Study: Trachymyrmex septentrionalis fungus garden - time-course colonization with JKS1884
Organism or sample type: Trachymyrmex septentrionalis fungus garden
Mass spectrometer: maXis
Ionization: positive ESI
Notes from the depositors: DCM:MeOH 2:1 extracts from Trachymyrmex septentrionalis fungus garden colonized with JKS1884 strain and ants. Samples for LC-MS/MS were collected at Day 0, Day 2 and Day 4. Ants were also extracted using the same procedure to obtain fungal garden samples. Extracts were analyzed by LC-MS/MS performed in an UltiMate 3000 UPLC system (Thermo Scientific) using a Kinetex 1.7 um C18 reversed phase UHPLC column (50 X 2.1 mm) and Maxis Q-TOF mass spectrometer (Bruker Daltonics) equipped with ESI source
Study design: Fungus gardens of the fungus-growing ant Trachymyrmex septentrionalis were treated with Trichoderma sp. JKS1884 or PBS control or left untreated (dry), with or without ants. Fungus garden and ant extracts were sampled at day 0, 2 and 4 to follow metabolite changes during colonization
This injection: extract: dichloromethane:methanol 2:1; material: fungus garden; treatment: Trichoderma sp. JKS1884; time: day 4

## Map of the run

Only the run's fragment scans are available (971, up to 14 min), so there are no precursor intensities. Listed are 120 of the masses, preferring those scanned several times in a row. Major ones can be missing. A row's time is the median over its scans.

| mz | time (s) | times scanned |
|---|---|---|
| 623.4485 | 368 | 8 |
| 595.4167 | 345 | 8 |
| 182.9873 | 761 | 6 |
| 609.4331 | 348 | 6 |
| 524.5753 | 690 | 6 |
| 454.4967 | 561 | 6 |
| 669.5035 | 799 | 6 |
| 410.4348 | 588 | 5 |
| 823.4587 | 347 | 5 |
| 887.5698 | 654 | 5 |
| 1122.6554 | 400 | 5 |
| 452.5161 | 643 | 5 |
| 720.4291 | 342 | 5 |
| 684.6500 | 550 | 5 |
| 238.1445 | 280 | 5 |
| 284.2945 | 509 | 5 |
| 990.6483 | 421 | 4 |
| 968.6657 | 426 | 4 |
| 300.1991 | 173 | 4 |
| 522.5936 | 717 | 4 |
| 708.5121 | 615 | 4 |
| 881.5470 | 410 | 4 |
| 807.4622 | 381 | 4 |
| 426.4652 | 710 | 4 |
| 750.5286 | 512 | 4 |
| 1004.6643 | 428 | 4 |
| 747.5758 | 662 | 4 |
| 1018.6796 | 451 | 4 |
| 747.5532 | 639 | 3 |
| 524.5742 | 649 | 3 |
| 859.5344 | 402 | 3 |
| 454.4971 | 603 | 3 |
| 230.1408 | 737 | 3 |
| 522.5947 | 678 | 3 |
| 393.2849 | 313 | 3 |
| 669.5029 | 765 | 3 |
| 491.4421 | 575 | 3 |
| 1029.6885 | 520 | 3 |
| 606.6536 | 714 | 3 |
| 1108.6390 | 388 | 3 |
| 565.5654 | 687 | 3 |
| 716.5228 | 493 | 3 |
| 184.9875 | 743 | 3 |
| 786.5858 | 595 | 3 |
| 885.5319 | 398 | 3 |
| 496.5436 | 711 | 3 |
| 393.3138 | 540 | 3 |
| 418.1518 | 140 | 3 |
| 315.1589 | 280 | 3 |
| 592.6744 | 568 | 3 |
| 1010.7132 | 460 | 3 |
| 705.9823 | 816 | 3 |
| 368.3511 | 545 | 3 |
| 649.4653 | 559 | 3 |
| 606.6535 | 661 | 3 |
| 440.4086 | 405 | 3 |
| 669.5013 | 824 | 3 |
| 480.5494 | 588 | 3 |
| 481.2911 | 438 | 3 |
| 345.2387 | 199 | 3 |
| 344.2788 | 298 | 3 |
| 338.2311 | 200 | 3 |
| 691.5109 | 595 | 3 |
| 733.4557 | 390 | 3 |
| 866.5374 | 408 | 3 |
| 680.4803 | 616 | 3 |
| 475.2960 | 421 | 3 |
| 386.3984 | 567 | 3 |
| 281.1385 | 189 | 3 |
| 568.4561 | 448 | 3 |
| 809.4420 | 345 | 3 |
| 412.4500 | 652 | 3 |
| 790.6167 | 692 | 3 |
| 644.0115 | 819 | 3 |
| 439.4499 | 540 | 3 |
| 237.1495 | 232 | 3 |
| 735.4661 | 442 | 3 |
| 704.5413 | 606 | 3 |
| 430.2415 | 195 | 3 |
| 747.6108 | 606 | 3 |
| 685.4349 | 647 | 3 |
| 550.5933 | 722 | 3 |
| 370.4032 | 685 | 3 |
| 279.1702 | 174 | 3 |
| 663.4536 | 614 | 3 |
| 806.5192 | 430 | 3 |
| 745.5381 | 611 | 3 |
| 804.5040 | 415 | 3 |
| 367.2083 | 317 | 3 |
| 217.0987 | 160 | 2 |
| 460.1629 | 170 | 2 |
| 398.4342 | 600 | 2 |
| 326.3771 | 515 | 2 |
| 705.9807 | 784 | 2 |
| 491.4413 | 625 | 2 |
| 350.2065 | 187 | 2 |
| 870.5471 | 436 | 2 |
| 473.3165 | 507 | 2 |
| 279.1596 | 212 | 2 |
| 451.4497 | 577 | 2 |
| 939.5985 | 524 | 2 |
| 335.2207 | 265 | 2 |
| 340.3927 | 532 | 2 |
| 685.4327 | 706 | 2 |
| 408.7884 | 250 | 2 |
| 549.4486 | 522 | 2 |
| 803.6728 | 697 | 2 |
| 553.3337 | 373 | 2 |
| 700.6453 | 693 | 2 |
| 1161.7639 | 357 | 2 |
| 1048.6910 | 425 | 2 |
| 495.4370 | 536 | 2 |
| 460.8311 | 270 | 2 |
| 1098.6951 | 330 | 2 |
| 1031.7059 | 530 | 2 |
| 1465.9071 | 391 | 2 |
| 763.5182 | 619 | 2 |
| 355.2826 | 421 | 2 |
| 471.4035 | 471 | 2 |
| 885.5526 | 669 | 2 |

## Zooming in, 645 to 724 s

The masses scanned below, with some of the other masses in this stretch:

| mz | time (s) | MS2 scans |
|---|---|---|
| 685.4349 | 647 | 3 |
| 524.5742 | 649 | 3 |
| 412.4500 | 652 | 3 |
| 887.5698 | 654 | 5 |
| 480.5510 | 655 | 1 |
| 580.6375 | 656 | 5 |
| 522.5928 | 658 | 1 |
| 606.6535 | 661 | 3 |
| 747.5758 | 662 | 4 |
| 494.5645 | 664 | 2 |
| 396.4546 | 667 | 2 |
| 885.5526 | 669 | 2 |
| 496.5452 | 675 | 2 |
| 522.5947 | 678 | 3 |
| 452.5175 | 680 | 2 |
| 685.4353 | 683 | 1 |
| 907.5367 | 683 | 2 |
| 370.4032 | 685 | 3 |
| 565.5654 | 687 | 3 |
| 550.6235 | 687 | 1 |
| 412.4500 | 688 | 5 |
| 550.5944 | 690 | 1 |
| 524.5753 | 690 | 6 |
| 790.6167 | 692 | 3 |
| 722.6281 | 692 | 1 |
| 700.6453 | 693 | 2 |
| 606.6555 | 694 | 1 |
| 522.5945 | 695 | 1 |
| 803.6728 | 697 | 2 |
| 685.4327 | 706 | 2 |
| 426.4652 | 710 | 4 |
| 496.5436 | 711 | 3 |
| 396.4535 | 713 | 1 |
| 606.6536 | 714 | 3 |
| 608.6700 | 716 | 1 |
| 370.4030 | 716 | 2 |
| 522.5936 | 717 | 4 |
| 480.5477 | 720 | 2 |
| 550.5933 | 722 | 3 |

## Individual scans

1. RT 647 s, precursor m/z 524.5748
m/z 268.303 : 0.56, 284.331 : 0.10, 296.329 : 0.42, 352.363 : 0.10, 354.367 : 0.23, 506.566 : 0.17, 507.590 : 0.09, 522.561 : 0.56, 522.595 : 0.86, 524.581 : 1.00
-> Best ion formula, uncertain: C35H74NO+.

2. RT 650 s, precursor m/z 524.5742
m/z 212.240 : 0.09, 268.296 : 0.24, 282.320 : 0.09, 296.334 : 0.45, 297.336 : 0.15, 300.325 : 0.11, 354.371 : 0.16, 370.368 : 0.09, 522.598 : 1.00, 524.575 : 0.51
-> Best ion formula, uncertain: C35H74NO+. This scan alone may not settle the call.

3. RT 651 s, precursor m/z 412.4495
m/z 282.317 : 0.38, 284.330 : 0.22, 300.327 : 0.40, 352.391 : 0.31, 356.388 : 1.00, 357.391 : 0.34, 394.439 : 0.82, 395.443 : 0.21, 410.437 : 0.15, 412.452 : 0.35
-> Best ion formula, uncertain: C27H58NO+. This scan alone may not settle the call.

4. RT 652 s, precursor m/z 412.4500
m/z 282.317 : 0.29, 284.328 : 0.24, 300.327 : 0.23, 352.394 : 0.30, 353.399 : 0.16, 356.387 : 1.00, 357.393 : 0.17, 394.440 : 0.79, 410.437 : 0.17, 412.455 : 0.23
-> Best ion formula, uncertain: C27H58NO+. This scan alone may not settle the call.

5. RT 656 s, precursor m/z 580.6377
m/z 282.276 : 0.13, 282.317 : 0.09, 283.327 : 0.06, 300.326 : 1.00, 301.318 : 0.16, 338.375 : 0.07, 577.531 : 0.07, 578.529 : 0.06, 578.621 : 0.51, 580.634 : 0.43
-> Best ion formula, uncertain: C39H82NO+.
Fragment ions:
m/z 282.317 C19H40N+
m/z 300.326 C19H42NO+

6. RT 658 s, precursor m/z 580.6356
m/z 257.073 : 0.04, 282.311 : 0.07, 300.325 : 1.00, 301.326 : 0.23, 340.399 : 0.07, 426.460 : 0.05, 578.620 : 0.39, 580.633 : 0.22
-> Best ion formula, uncertain: C39H82NO+. This scan alone may not settle the call.

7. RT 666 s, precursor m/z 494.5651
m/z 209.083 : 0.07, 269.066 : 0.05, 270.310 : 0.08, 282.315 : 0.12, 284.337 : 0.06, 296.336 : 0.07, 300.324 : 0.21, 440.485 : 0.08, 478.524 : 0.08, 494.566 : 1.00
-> Best ion formula, uncertain: C34H72N+.

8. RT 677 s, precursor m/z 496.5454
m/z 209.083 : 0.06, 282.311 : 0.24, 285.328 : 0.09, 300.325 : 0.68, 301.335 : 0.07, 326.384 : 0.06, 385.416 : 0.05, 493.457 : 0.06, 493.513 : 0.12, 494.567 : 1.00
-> Best ion formula, uncertain: C33H70NO+. This spectrum alone may not be enough to confirm it.

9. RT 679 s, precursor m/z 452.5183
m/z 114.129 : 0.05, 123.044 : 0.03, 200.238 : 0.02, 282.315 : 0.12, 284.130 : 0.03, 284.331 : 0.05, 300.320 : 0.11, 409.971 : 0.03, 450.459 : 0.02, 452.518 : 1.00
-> Best ion formula, uncertain: C31H66N+.

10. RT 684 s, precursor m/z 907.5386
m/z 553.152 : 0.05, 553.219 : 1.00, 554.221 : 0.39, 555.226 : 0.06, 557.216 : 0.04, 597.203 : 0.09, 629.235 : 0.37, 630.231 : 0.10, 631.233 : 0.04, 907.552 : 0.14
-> Best ion formula, uncertain: C55H72N4NaO6+.
Chance of each structure for C55H72N4O6 [M+Na]+:
Pheophytin-b, C=Cc1c(C)c2cc3nc(c4c5[nH]c(cc6nc(cc1[nH]2)C(C=O)=C6CC)c(C)c5C(=O)C4C(=O)OC)C(CCC(=O)OCC=C(C)CCCC(C)CCCC(C)CCCC(C)C)C3C (0.12)
something else (0.88)
Fragment ions:
m/z 553.152 C31H22N4NaO5+
m/z 553.219 C36H29N2O4+
m/z 557.216 C32H30N4NaO4+
m/z 597.203 C35H30N2NaO6+

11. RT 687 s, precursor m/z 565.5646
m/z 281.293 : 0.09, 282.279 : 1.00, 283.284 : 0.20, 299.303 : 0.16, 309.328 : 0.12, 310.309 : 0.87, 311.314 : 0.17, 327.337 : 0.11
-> Best ion formula, uncertain: C36H73N2O2+. This spectrum alone may not be enough to confirm it.

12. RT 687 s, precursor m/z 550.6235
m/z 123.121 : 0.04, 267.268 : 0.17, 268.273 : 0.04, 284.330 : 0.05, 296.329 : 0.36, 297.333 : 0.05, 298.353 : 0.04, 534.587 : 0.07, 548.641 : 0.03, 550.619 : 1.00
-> No formula scored well. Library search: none.

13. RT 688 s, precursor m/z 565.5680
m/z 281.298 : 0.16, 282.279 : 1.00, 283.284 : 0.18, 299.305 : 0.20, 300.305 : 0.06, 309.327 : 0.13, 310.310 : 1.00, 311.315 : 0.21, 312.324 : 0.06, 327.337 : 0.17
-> Likely N-[2-(hexadecanoylamino)ethyl]octadecanamide, CCCCCCCCCCCCCCCCCC(=O)NCCNC(=O)CCCCCCCCCCCCCCC or a close isomer (C36H72N2O2, [M+H]+). Likely class: Fatty Acyls.
Fragment ions:
m/z 281.298 C18H37N2+
m/z 282.279 C18H36NO+
m/z 299.305 C18H39N2O+
m/z 309.327 C20H41N2+
m/z 310.310 C20H40NO+
m/z 327.337 C20H43N2O+

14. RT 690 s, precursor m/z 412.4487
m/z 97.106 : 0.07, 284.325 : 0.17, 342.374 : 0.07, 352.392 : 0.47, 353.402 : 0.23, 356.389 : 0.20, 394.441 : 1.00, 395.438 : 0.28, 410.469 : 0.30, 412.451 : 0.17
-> Mass differences fit H2O to 394.441, C4H8 to 356.389. No formula scored well. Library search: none.

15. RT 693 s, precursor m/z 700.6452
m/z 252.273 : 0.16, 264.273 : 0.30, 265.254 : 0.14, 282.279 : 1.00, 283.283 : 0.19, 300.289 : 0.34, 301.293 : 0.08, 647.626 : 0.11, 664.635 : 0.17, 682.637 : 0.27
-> The ion is C42H86NO6+. This scan alone may not settle the call.
Fragment ions:
m/z 265.254 C18H33O+
m/z 282.279 C18H36NO+
m/z 682.637 C42H84NO5+ loss of H2O

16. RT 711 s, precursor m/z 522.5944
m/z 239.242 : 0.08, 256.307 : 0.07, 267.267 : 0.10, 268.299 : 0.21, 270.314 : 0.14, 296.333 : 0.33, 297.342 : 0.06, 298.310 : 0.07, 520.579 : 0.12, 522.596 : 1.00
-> Best ion formula, uncertain: C36H76N+.

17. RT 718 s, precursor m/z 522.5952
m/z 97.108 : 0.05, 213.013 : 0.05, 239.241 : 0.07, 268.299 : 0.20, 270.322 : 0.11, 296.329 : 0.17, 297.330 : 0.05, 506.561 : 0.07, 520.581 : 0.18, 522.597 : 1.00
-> Best ion formula, uncertain: C36H76N+.

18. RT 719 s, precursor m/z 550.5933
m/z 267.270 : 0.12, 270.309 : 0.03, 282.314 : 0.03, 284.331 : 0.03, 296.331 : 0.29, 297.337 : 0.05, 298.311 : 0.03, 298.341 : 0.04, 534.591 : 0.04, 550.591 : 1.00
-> Tentative formulas, best first: C37H76NO+ 0.39. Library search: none.

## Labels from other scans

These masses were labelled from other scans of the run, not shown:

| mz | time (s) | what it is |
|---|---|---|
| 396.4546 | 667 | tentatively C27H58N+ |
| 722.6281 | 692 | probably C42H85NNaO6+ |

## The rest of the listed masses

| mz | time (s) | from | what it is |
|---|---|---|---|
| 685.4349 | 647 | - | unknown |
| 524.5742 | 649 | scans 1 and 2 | tentatively C35H74NO+ |
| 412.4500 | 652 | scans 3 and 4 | tentatively C27H58NO+ |
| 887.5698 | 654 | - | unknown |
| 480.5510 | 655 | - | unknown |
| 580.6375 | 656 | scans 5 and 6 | tentatively C39H82NO+ |
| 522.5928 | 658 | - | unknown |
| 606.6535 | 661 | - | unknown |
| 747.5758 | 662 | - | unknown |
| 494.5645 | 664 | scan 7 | tentatively C34H72N+ |
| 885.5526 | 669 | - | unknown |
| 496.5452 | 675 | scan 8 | tentatively C33H70NO+ |
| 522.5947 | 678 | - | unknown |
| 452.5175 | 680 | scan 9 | tentatively C31H66N+ |
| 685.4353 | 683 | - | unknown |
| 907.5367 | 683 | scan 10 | tentatively C55H72N4NaO6+ |
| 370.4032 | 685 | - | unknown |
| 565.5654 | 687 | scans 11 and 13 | likely N-[2-(hexadecanoylamino)ethyl]octadecanamide or an isomer, C36H72N2O2 [M+H]+, usually a lab contaminant |
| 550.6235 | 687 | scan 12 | unknown |
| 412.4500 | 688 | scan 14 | unknown |
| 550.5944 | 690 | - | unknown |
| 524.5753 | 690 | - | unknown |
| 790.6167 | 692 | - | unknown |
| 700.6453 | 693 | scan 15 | probably C42H86NO6+ |
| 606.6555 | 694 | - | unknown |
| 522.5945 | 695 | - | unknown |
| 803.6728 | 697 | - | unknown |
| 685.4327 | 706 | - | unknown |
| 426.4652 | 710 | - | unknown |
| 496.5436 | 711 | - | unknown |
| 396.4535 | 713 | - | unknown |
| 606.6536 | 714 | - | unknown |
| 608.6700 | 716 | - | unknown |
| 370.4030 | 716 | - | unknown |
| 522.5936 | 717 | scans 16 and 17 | tentatively C36H76N+ |
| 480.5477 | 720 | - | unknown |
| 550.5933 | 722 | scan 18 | unknown |